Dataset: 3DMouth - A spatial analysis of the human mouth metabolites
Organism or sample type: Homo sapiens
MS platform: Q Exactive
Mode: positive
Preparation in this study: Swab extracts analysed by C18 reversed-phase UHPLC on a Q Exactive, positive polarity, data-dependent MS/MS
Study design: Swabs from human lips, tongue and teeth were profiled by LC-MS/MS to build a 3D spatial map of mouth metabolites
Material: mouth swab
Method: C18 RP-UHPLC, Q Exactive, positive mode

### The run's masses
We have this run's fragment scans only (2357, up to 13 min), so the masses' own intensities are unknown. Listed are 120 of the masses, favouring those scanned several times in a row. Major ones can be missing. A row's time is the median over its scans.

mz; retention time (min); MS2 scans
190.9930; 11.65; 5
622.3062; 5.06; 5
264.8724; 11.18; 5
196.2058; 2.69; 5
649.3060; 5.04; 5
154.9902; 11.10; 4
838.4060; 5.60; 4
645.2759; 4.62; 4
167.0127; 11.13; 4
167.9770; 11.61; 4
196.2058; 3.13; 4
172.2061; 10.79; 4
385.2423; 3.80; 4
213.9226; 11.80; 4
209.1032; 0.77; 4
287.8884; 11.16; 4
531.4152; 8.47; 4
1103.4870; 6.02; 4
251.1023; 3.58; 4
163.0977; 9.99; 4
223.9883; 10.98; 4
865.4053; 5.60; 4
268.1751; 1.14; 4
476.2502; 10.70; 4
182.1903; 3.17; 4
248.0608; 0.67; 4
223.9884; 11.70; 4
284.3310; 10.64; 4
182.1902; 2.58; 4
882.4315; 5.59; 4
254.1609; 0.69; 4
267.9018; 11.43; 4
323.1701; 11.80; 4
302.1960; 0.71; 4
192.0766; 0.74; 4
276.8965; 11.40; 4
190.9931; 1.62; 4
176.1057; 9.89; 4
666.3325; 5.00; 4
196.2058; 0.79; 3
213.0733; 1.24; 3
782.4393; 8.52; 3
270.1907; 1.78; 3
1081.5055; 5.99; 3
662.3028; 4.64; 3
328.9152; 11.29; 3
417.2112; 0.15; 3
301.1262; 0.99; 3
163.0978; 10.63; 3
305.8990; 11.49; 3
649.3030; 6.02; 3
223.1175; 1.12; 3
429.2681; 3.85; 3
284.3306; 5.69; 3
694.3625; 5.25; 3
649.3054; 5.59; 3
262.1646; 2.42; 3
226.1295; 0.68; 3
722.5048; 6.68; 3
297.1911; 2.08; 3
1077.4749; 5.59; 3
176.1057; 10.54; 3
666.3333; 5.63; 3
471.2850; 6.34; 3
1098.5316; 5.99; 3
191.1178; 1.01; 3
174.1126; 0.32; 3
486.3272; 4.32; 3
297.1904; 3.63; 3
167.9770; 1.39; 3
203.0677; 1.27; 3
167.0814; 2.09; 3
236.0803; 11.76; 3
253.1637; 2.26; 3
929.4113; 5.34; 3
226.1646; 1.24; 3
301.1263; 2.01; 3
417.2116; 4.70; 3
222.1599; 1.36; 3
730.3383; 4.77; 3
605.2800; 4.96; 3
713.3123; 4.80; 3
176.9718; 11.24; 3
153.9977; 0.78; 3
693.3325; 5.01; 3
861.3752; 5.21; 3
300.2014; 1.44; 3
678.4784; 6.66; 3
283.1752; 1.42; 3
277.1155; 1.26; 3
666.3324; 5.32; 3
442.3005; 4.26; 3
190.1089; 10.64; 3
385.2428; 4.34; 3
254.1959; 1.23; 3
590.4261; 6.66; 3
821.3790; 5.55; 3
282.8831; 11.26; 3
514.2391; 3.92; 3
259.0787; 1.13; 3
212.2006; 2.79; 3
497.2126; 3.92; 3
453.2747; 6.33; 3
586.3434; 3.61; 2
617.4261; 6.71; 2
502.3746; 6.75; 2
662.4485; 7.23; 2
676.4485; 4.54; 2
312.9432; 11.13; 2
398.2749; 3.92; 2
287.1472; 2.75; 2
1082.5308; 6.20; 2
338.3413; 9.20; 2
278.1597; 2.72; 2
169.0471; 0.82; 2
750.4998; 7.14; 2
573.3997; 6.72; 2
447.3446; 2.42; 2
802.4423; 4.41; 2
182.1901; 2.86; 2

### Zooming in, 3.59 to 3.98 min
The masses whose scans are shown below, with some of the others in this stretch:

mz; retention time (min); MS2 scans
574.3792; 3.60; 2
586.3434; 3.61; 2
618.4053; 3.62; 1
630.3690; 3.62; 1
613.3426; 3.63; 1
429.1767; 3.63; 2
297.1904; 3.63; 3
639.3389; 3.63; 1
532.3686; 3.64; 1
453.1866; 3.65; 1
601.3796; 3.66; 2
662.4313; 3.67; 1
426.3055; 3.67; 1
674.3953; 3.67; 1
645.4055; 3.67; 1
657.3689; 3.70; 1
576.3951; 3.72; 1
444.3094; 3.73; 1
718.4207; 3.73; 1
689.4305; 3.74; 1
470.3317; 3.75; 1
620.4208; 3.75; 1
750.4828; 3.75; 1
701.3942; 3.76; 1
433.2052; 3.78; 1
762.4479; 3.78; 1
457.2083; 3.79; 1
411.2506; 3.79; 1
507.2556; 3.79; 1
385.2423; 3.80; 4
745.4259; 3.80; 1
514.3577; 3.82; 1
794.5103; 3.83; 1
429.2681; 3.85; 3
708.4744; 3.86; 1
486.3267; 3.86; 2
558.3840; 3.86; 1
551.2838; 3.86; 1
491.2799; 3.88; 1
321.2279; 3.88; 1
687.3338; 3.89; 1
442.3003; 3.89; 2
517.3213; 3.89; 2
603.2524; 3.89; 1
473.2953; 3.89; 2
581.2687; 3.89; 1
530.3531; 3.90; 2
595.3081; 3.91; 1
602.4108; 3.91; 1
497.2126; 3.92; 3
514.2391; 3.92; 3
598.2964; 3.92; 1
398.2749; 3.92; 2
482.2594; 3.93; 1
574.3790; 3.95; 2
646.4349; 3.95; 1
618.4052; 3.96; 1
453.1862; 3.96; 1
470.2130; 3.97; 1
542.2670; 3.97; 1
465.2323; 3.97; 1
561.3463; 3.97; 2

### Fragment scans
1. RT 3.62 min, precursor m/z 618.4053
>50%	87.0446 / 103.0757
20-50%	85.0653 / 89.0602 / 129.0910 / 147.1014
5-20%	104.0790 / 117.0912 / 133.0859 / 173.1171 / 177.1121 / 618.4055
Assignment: [M+NH4]+ of C28H56O13; best candidate, uncertain: C=CCOCCOCCOCCOCCOCCOCCOCCOCCOCCOCCOCCOCCOC. Class: Organooxygen compounds.
Possible structures for C28H56O13 [M+NH4]+ (probability): C=CCOCCOCCOCCOCCOCCOCCOCCOCCOCCOCCOCCOCCOC 0.58; COCCOCCOCCOCCOCCOCCOCCOCCOCCOCCOCCOC1CCCCO1 0.05; C=COCCCOCCOCCOCCOCCOCCOCCOCCOCCOCCOCCOCCOC 0.03; none of these 0.34
Peak assignments: 618.4055: precursor; 177.1121: C8H17O4+; 173.1171: C9H17O3+; 147.1014: C7H15O3+; 129.0910: C7H13O2+; 117.0912: C6H13O2+; 103.0757: C5H11O2+; 89.0602: C4H9O2+; 87.0446: C4H7O2+; 85.0653: C5H9O+

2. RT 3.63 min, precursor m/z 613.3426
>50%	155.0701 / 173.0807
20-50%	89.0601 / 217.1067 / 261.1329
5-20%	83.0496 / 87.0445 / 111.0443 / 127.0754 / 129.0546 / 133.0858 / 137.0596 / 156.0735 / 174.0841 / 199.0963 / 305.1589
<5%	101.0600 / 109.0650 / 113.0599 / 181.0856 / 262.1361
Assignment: Ion formula probably C28H53O14+.
Peak assignments: 305.1589: C14H25O7+; 261.1329: C12H21O6+; 217.1067: C10H17O5+; 199.0963: C10H15O4+; 173.0807: C8H13O4+; 137.0596: C8H9O2+; 129.0546: C6H9O3+; 127.0754: C7H11O2+; 111.0443: C6H7O2+; 109.0650: C7H9O+; 101.0600: C5H9O2+; 89.0601: C4H9O2+; 87.0445: C4H7O2+; 83.0496: C5H7O+

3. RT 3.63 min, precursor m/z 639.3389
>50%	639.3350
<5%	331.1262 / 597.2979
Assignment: Appears at about the same time as scan 1, and together they fit one molecule, C28H56O13, as [M+NH4]+ there and [M+K]+ here. The ion is then C28H56KO13+.
Peak assignments: 639.3350: precursor; 331.1262: C11H23O11+

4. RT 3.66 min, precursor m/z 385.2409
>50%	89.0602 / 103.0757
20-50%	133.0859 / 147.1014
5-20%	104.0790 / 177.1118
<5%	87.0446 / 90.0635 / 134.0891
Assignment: [M+H]+ of C17H36O9; best candidate, uncertain: COCCOCCOCCOCCOCCOCCOCCOCCO. Class: Organooxygen compounds.
Possible structures for C17H36O9 [M+H]+ (probability): COCCOCCOCCOCCOCCOCCOCCOCCO 0.53; none of these 0.47
Peak assignments: 177.1118: C8H17O4+; 147.1014: C7H15O3+; 103.0757: C5H11O2+; 89.0602: C4H9O2+; 87.0446: C4H7O2+

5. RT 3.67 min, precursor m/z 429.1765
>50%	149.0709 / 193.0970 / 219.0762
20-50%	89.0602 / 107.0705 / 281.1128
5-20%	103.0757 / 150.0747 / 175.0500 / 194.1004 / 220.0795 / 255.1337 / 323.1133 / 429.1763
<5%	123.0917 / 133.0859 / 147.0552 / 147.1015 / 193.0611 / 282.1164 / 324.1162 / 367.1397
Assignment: Ion formula probably C21H25N4O6+.
Possible structures for C21H24N4O6 [M+H]+ (probability): Cc1ccc(NC(=O)Nc2ccc(C)c(NC(=O)OCCOCCO)c2)cc1N=C=O (in silico) 0.14; none of these 0.86
Peak assignments: 429.1763: precursor; 323.1133: C17H15N4O3+; 281.1128: C13H17N2O5+; 255.1337: C12H19N2O4+; 219.0762: C11H11N2O3+; 193.0970: C10H13N2O2+; 175.0500: C9H7N2O2+; 149.0709: C8H9N2O+; 147.1015: C7H15O3+; 147.0552: C8H7N2O+; 107.0705: C4H11O3+; 103.0757: C5H11O2+

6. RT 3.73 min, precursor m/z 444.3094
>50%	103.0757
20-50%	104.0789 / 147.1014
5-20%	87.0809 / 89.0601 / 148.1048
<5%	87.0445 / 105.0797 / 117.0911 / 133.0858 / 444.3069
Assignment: Candidate ion formulas, none certain: C27H42NO4+, score 0.28. Fragments with one fitting formula: 89.0601 C4H9O2+.

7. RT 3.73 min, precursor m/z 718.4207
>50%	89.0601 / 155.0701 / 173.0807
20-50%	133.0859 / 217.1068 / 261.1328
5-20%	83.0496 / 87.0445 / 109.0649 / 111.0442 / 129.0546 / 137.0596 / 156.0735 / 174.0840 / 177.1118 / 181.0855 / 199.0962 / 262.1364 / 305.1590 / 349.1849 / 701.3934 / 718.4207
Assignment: C32H64NO16+; most likely C32H60O16 as [M+NH4]+. No structure assigned.
Peak assignments: 718.4207: precursor; 701.3934: C32H61O16+ (loss of NH3); 349.1849: C16H29O8+; 305.1590: C14H25O7+; 261.1328: C12H21O6+; 217.1068: C10H17O5+; 199.0962: C10H15O4+; 181.0855: C10H13O3+; 177.1118: C8H17O4+; 173.0807: C8H13O4+; 137.0596: C8H9O2+; 129.0546: C6H9O3+; 111.0442: C6H7O2+; 109.0649: C7H9O+; 89.0601: C4H9O2+; 87.0445: C4H7O2+; 83.0496: C5H7O+

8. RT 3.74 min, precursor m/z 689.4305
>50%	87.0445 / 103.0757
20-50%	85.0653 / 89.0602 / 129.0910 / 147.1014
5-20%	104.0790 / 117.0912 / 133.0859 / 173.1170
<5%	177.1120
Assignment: Ion formula probably C32H65O15+.
Peak assignments: 173.1170: C9H17O3+; 147.1014: C7H15O3+; 129.0910: C7H13O2+; 117.0912: C6H13O2+; 103.0757: C5H11O2+; 89.0602: C4H9O2+; 87.0445: C4H7O2+; 85.0653: C5H9O+

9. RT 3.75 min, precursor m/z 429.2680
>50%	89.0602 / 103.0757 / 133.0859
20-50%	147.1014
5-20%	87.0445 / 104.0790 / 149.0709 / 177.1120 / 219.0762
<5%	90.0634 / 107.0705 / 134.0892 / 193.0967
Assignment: Likely nonaethylene glycol monomethyl ether, COCCOCCOCCOCCOCCOCCOCCOCCOCCO (C19H40O10, [M+H]+). Class: Organooxygen compounds.
Possible structures for C19H40O10 [M+H]+ (probability): nonaethylene glycol monomethyl ether, COCCOCCOCCOCCOCCOCCOCCOCCOCCO 0.76; none of these 0.24
Peak assignments: 177.1120: C8H17O4+; 147.1014: C7H15O3+ (*CCOCCOCCOC); 107.0705: C4H11O3+ (*OCCOCCO); 103.0757: C5H11O2+ (*CCOCCOC); 89.0602: C4H9O2+; 87.0445: C4H7O2+

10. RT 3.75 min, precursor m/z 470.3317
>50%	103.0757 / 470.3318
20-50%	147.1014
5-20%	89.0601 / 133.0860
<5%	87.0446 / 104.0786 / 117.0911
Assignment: Ion formula probably C22H48NO9+. Another ion of the same compound would help confirm this.
Peak assignments: 470.3318: precursor; 147.1014: C7H15O3+; 117.0911: C6H13O2+; 103.0757: C5H11O2+; 89.0601: C4H9O2+; 87.0446: C4H7O2+

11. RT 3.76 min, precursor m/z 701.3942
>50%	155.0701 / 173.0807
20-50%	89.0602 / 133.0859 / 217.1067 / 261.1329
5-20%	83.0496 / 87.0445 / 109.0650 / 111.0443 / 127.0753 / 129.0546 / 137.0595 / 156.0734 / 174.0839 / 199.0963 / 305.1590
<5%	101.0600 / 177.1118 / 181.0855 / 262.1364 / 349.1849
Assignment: Comes out with scan 7, and the two masses fit one molecule, C32H60O16, as [M+NH4]+ there and [M+H]+ here. That would make the ion C32H61O16+.
Peak assignments: 305.1590: C14H25O7+; 261.1329: C12H21O6+; 217.1067: C10H17O5+; 199.0963: C10H15O4+; 181.0855: C10H13O3+; 177.1118: C8H17O4+; 173.0807: C8H13O4+; 137.0595: C8H9O2+; 129.0546: C6H9O3+; 127.0753: C7H11O2+; 111.0443: C6H7O2+; 109.0650: C7H9O+; 101.0600: C5H9O2+; 89.0602: C4H9O2+; 87.0445: C4H7O2+; 83.0496: C5H7O+

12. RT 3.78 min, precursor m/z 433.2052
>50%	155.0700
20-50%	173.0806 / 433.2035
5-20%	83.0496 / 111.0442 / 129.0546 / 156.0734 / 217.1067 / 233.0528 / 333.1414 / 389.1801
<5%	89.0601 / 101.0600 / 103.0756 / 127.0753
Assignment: [M+H]+ of C20H32O10; best candidate, uncertain: 1,4,7,14,17,20-hexaoxacyclohexacosane-8,13,21,26-tetrone, O=C1CCCCC(=O)OCCOCCOC(=O)CCCCC(=O)OCCOCCO1. Class: Carboxylic acids and derivatives.
Possible structures for C20H32O10 [M+H]+ (probability): 1,4,7,14,17,20-hexaoxacyclohexacosane-8,13,21,26-tetrone, O=C1CCCCC(=O)OCCOCCOC(=O)CCCCC(=O)OCCOCCO1 0.66; none of these 0.34
Peak assignments: 433.2035: precursor; 389.1801: C18H29O9+ (loss of C2H4O); 217.1067: C10H17O5+; 173.0806: C8H13O4+; 129.0546: C6H9O3+; 127.0753: C7H11O2+; 111.0442: C6H7O2+; 83.0496: C5H7O+

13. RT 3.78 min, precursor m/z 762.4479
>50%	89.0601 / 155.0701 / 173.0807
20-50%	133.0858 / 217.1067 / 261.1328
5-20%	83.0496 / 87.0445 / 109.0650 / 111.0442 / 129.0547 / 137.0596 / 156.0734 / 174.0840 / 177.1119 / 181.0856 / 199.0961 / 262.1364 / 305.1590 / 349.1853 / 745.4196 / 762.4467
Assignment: Ion formula probably C34H68NO17+. Another ion of the same compound would help confirm this.
Peak assignments: 762.4467: precursor; 745.4196: C34H65O17+ (loss of NH3); 349.1853: C16H29O8+; 305.1590: C14H25O7+; 261.1328: C12H21O6+; 217.1067: C10H17O5+; 199.0961: C10H15O4+; 181.0856: C10H13O3+; 177.1119: C8H17O4+; 173.0807: C8H13O4+; 137.0596: C8H9O2+; 129.0547: C6H9O3+; 111.0442: C6H7O2+; 109.0650: C7H9O+; 89.0601: C4H9O2+; 87.0445: C4H7O2+; 83.0496: C5H7O+

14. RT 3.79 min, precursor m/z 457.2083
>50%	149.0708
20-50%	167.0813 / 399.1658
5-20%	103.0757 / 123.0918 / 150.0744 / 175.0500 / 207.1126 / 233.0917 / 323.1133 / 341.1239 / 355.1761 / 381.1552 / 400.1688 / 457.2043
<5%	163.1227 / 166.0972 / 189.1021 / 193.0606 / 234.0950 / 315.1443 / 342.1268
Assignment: Ion formula probably C20H34NaO10+. Another ion of the same compound would help confirm this. Some main peaks are unassigned, so the spectrum may be mixed.

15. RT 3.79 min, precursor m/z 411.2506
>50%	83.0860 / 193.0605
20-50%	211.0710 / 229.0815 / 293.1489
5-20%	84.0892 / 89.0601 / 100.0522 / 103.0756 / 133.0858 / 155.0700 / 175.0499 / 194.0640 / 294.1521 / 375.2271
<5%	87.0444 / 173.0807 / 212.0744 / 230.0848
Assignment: Fragments with one fitting formula: 89.0601 C4H9O2+, 83.0860 C6H11+.

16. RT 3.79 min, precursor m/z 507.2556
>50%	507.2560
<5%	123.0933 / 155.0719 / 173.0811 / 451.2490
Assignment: [M+K]+ of C22H44O10; best candidate, uncertain: C=CCOCCOCCOCCOCCOCCOCCOCCOCCOCCOC. Class: Organooxygen compounds. Another ion of the same compound would help confirm this.
Peak assignments: 507.2560: precursor; 173.0811: C8H13O4+

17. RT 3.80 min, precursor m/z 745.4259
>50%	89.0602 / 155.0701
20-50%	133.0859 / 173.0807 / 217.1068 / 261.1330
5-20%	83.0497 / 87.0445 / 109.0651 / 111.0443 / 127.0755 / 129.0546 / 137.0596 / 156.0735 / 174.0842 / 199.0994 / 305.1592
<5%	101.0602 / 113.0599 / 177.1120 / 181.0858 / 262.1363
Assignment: Ion formula probably C34H65O17+.
Peak assignments: 305.1592: C14H25O7+; 261.1330: C12H21O6+; 217.1068: C10H17O5+; 181.0858: C10H13O3+; 177.1120: C8H17O4+; 173.0807: C8H13O4+; 137.0596: C8H9O2+; 129.0546: C6H9O3+; 127.0755: C7H11O2+; 111.0443: C6H7O2+; 109.0651: C7H9O+; 101.0602: C5H9O2+; 89.0602: C4H9O2+; 87.0445: C4H7O2+; 83.0497: C5H7O+

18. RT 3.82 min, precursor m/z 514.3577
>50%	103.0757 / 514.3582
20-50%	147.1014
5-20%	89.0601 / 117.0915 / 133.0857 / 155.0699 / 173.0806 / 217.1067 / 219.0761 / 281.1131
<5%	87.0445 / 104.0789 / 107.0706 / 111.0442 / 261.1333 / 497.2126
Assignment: Candidate ion formulas, none certain: C24H52NO10+, score 0.22. Fragments with one fitting formula: 89.0601 C4H9O2+.

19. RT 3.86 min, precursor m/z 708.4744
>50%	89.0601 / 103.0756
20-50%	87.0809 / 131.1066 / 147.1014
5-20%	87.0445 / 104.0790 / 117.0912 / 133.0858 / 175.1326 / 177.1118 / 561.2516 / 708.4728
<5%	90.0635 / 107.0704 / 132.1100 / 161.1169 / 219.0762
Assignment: C32H70NO15+; most likely C32H66O15 as [M+NH4]+. No structure assigned. Class: Organooxygen compounds.
Peak assignments: 708.4728: precursor; 177.1118: C8H17O4+; 175.1326: C9H19O3+; 147.1014: C7H15O3+; 131.1066: C7H15O2+; 117.0912: C6H13O2+; 103.0756: C5H11O2+; 89.0601: C4H9O2+; 87.0809: C5H11O+; 87.0445: C4H7O2+

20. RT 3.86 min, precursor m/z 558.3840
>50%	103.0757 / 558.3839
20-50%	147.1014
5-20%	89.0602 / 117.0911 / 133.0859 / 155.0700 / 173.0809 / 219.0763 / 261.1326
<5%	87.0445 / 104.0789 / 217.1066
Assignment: C26H56NO11+; most likely C26H52O11 as [M+NH4]+. No structure assigned.
Possible structures (probability): COCCOCCOCCOCCOCCOCCOCCOCCOCCCCC(=O)OC(C)(C)C as [M+NH4]+ (in silico) 0.08; CCCNCCOCCOCCOCCOCCOCCOCCOCCOCCOCCOCCOC as [M+H]+ 0.07; COCCOCCOCCOCCOCCOCCOCCOCCOC(C)C(=O)OC(C)CC(C)C as [M+NH4]+ 0.03; none of these 0.82
Peak assignments: 558.3839: precursor; 261.1326: C12H21O6+; 217.1066: C10H17O5+; 173.0809: C8H13O4+; 147.1014: C7H15O3+; 117.0911: C6H13O2+; 103.0757: C5H11O2+; 89.0602: C4H9O2+; 87.0445: C4H7O2+

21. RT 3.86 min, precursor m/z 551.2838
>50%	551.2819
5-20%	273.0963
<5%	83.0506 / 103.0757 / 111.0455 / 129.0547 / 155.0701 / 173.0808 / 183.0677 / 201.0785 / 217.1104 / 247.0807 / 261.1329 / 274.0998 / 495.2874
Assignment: C24H48KO11+; most likely C24H48O11 as [M+K]+. No structure assigned. Another ion of the same compound would help confirm this.
Peak assignments: 551.2819: precursor; 273.0963: C12H17O7+; 261.1329: C12H21O6+; 247.0807: C10H15O7+; 173.0808: C8H13O4+; 129.0547: C6H9O3+; 111.0455: C6H7O2+; 103.0757: C5H11O2+; 83.0506: C5H7O+

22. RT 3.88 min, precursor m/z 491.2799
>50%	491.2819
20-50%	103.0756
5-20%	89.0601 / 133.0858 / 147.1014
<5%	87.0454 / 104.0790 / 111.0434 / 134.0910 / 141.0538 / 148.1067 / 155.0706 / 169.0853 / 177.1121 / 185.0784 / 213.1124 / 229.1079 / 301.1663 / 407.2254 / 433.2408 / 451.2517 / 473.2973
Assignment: Ion formula probably C22H44NaO10+.
Peak assignments: 491.2819: precursor; 229.1079: C11H17O5+; 185.0784: C7H14NaO4+; 177.1121: C8H17O4+; 147.1014: C7H15O3+; 103.0756: C5H11O2+; 89.0601: C4H9O2+; 87.0454: C4H7O2+

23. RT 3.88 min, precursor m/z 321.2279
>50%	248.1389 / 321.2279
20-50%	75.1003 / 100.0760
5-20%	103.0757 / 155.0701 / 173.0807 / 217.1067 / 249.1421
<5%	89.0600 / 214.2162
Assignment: Tentatively CCN(CC)C(=O)Nc1ccc(C)c(NC(=O)N(CC)CC)c1 or a related isomer (C17H28N4O2, [M+H]+).
Possible structures for C17H28N4O2 [M+H]+ (probability): CCN(CC)C(=O)Nc1ccc(C)c(NC(=O)N(CC)CC)c1 0.31; CCN(CC)C(=O)Nc1cccc(NC(=O)N(CC)CC)c1C 0.04; none of these 0.65
Peak assignments: 321.2279: precursor; 248.1389: C13H18N3O2+ (loss of C4H11N); 103.0757: C5H11O2+; 100.0760: C5H10NO+

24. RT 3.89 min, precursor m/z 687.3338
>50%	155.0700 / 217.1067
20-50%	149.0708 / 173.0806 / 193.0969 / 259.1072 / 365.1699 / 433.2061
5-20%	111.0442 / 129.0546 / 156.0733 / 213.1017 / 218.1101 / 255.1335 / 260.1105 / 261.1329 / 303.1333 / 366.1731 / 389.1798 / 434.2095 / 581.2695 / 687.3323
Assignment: Ion formula probably C32H51N2O14+.
Peak assignments: 687.3323: precursor; 581.2695: C28H41N2O11+; 365.1699: C18H25N2O6+; 303.1333: C16H19N2O4+; 261.1329: C12H21O6+; 259.1072: C14H15N2O3+; 255.1335: C12H19N2O4+; 217.1067: C10H17O5+; 213.1017: C13H13N2O+; 193.0969: C10H13N2O2+; 173.0806: C8H13O4+; 149.0708: C8H9N2O+; 129.0546: C6H9O3+; 111.0442: C6H7O2+

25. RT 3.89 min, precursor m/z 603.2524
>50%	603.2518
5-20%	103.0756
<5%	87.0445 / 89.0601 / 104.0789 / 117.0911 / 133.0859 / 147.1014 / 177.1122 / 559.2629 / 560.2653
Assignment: Candidate ion formulas, none certain: C24H43O17+, score 0.22; C28H40N2NaO11+, score 0.20. Losses from the precursor: CO2 to 559.2629. Fragments with one fitting formula: 89.0601 C4H9O2+, 87.0445 C4H7O2+. Often a marker: 89.0601 (polyethylene glycol unit); isomers are possible.

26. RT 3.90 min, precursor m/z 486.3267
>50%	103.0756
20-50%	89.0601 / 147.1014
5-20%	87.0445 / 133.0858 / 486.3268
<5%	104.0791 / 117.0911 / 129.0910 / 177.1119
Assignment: Comes out with scan 16, and together they fit one molecule, C22H44O10, as [M+K]+ there and [M+NH4]+ here. [M+NH4]+ of C22H44O10; best candidate, uncertain: C=CCOCCOCCOCCOCCOCCOCCOCCOCCOCCOC. Class: Organooxygen compounds.
Possible structures for C22H44O10 [M+NH4]+ (probability): C=CCOCCOCCOCCOCCOCCOCCOCCOCCOCCOC 0.60; none of these 0.40
Peak assignments: 486.3268: precursor; 177.1119: C8H17O4+; 147.1014: C7H15O3+; 117.0911: C6H13O2+; 103.0756: C5H11O2+; 89.0601: C4H9O2+; 87.0445: C4H7O2+

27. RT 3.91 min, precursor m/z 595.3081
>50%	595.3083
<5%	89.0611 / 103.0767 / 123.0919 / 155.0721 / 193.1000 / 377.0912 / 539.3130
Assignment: C26H52KO12+; most likely C26H52O12 as [M+K]+. No structure assigned. Class: Organooxygen compounds. Another ion of the same compound would help confirm this.
Peak assignments: 595.3083: precursor; 193.1000: C10H18KO+; 103.0767: C5H11O2+; 89.0611: C4H9O2+

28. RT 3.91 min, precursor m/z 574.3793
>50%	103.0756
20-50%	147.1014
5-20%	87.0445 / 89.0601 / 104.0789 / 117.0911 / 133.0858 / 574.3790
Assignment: Comes out with scan 27, and together they fit one molecule, C26H52O12, as [M+K]+ there and [M+NH4]+ here. [M+NH4]+ of C26H52O12; best candidate, uncertain: C=CCOCCOCCOCCOCCOCCOCCOCCOCCOCCOCCOCCOC. Class: Organooxygen compounds.
Possible structures for C26H52O12 [M+NH4]+ (probability): C=CCOCCOCCOCCOCCOCCOCCOCCOCCOCCOCCOCCOC 0.50; COCCOCCOCCOCCOCCOCCOCCOCCOCCOCCOC1CCCCO1 0.06; COCCOCCOCCOCCOCCOCCOCCOCCOCCOCCC(=O)OC(C)(C)C 0.05; none of these 0.39
Peak assignments: 574.3790: precursor; 147.1014: C7H15O3+; 117.0911: C6H13O2+; 103.0756: C5H11O2+; 89.0601: C4H9O2+; 87.0445: C4H7O2+

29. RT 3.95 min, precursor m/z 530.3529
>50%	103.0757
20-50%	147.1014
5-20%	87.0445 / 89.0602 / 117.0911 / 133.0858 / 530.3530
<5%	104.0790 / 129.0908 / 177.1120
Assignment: Appears at about the same time as scan 21, and together they fit one molecule, C24H48O11, as [M+K]+ there and [M+NH4]+ here. [M+NH4]+ of C24H48O11; best candidate, uncertain: C=CCOCCOCCOCCOCCOCCOCCOCCOCCOCCOCCOC. Class: Organooxygen compounds.
Possible structures for C24H48O11 [M+NH4]+ (probability): C=CCOCCOCCOCCOCCOCCOCCOCCOCCOCCOCCOC 0.55; C=COCCCOCCOCCOCCOCCOCCOCCOCCOCCOCCOC 0.03; none of these 0.42
Peak assignments: 530.3530: precursor; 147.1014: C7H15O3+; 117.0911: C6H13O2+; 103.0757: C5H11O2+; 89.0602: C4H9O2+; 87.0445: C4H7O2+

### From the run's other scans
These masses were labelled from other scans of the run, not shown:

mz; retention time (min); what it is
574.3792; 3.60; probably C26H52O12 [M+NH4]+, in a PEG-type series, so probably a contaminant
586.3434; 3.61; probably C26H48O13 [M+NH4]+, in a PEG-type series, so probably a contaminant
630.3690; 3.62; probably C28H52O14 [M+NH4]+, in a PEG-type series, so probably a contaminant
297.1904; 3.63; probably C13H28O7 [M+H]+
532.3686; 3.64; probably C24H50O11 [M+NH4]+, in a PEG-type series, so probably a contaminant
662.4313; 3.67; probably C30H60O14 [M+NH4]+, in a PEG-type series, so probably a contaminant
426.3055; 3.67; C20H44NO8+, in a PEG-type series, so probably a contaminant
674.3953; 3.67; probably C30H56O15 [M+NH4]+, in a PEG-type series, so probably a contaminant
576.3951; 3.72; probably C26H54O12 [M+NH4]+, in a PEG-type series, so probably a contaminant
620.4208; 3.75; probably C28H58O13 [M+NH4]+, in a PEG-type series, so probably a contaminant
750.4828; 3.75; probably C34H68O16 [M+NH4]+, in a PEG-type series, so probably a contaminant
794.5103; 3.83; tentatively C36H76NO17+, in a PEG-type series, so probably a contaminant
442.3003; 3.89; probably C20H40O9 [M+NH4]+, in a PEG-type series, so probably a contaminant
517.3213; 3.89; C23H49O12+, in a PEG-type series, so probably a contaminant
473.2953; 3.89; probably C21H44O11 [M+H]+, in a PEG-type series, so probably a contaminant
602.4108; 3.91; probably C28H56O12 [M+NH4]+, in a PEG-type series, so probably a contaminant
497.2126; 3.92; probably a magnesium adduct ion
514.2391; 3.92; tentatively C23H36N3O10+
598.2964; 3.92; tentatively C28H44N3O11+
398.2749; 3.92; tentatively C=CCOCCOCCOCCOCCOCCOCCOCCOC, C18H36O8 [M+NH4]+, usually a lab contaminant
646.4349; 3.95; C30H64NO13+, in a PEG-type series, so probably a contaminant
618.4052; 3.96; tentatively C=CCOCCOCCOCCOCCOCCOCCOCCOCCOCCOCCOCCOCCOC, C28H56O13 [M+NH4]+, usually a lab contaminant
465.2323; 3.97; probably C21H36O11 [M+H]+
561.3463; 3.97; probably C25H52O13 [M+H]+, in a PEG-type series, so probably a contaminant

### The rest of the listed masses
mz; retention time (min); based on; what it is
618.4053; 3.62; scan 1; tentatively C=CCOCCOCCOCCOCCOCCOCCOCCOCCOCCOCCOCCOCCOC, C28H56O13 [M+NH4]+, usually a lab contaminant
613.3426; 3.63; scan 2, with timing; probably [M+H]+ of the molecule that gives 630.3690 (C28H52O14), in a PEG-type series, so probably a contaminant
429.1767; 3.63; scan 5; tentatively C21H25N4O6+
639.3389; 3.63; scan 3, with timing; probably [M+K]+ of the molecule that gives 618.4053 (tentatively C=CCOCCOCCOCCOCCOCCOCCOCCOCCOCCOCCOCCOCCOC), usually a lab contaminant
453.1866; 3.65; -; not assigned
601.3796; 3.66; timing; probably [M+H]+ of the molecule that gives 618.4053 (tentatively C=CCOCCOCCOCCOCCOCCOCCOCCOCCOCCOCCOCCOCCOC), usually a lab contaminant
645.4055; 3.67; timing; probably [M+H]+ of the molecule that gives 662.4313 (C30H60O14), in a PEG-type series, so probably a contaminant
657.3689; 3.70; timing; probably [M+H]+ of the molecule that gives 674.3953 (C30H56O15), in a PEG-type series, so probably a contaminant
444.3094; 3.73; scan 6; not assigned
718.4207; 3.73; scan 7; probably C32H60O16 [M+NH4]+, in a PEG-type series, so probably a contaminant
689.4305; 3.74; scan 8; tentatively C32H65O15+, in a PEG-type series, so probably a contaminant
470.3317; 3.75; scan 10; tentatively C22H48NO9+, in a PEG-type series, so probably a contaminant
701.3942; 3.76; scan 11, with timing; probably [M+H]+ of the molecule that gives 718.4207 (C32H60O16), in a PEG-type series, so probably a contaminant
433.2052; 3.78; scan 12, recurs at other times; tentatively 1,4,7,14,17,20-hexaoxacyclohexacosane-8,13,21,26-tetrone, C20H32O10 [M+H]+, usually a lab contaminant (perhaps background, or a peak's tail)
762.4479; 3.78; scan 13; tentatively C34H68NO17+, in a PEG-type series, so probably a contaminant
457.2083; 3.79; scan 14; tentatively C20H34NaO10+ (the spectrum may be mixed)
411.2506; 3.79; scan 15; not assigned
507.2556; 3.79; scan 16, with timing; probably [M+K]+ of the molecule that gives 486.3267 (tentatively C=CCOCCOCCOCCOCCOCCOCCOCCOCCOCCOC), usually a lab contaminant
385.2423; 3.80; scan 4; tentatively COCCOCCOCCOCCOCCOCCOCCOCCO, C17H36O9 [M+H]+, usually a lab contaminant
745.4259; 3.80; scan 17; tentatively C34H65O17+, in a PEG-type series, so probably a contaminant
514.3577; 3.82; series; probably an ethoxylated polymer, in a series 44.026 Da apart in neutral mass
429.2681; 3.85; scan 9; likely nonaethylene glycol monomethyl ether, C19H40O10 [M+H]+, usually a lab contaminant
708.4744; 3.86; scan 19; probably C32H66O15 [M+NH4]+, in a PEG-type series, so probably a contaminant
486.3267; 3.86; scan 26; tentatively C=CCOCCOCCOCCOCCOCCOCCOCCOCCOCCOC, C22H44O10 [M+NH4]+, usually a lab contaminant
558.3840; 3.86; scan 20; probably C26H52O11 [M+NH4]+, in a PEG-type series, so probably a contaminant
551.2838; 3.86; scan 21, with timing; probably [M+K]+ of the molecule that gives 530.3531 (tentatively C=CCOCCOCCOCCOCCOCCOCCOCCOCCOCCOCCOC), usually a lab contaminant
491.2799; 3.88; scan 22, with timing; probably [M+Na]+ of the molecule that gives 486.3267 (tentatively C=CCOCCOCCOCCOCCOCCOCCOCCOCCOCCOC), usually a lab contaminant
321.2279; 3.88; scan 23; tentatively CCN(CC)C(=O)Nc1ccc(C)c(NC(=O)N(CC)CC)c1 or an isomer, C17H28N4O2 [M+H]+
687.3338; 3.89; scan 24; tentatively C32H51N2O14+
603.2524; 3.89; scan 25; not assigned
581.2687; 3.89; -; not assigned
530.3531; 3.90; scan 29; tentatively C=CCOCCOCCOCCOCCOCCOCCOCCOCCOCCOCCOC, C24H48O11 [M+NH4]+, usually a lab contaminant
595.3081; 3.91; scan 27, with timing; probably [M+K]+ of the molecule that gives 574.3790 (tentatively C=CCOCCOCCOCCOCCOCCOCCOCCOCCOCCOCCOCCOC), usually a lab contaminant
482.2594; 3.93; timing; probably [M+NH4]+ of the molecule that gives 465.2323 (C21H36O11)
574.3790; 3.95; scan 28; tentatively C=CCOCCOCCOCCOCCOCCOCCOCCOCCOCCOCCOCCOC, C26H52O12 [M+NH4]+, usually a lab contaminant
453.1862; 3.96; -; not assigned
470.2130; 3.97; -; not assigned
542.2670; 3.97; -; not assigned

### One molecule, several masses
- At 3.62 min, 3 masses probably come from one molecule, tentatively C=CCOCCOCCOCCOCCOCCOCCOCCOCCOCCOCCOCCOCCOC (C28H56O13), usually a lab contaminant: 618.4053 [M+NH4]+, 601.3796 [M+H]+ and 639.3389 [M+K]+.
- At 3.62 min, 2 masses probably come from one molecule, C28H52O14, in a PEG-type series, so probably a contaminant: 630.3690 [M+NH4]+ and 613.3426 [M+H]+.
- At 3.67 min, 2 masses probably come from one molecule, C30H60O14, in a PEG-type series, so probably a contaminant: 662.4313 [M+NH4]+ and 645.4055 [M+H]+.
- At 3.67 min, 2 masses probably come from one molecule, C30H56O15, in a PEG-type series, so probably a contaminant: 674.3953 [M+NH4]+ and 657.3689 [M+H]+.
- At 3.73 min, 2 masses probably come from one molecule, C32H60O16, in a PEG-type series, so probably a contaminant: 718.4207 [M+NH4]+ and 701.3942 [M+H]+.
- At 3.86 min, 3 masses probably come from one molecule, tentatively C=CCOCCOCCOCCOCCOCCOCCOCCOCCOCCOC (C22H44O10), usually a lab contaminant: 486.3267 [M+NH4]+, 491.2799 [M+Na]+ and 507.2556 [M+K]+.
- At 3.90 min, 2 masses probably come from one molecule, tentatively C=CCOCCOCCOCCOCCOCCOCCOCCOCCOCCOCCOC (C24H48O11), usually a lab contaminant: 530.3531 [M+NH4]+ and 551.2838 [M+K]+.
- At 3.95 min, 2 masses probably come from one molecule, tentatively C=CCOCCOCCOCCOCCOCCOCCOCCOCCOCCOCCOCCOC (C26H52O12), usually a lab contaminant: 574.3790 [M+NH4]+ and 595.3081 [M+K]+.
- At 3.97 min, 2 masses probably come from one molecule, C21H36O11: 465.2323 [M+H]+ and 482.2594 [M+NH4]+.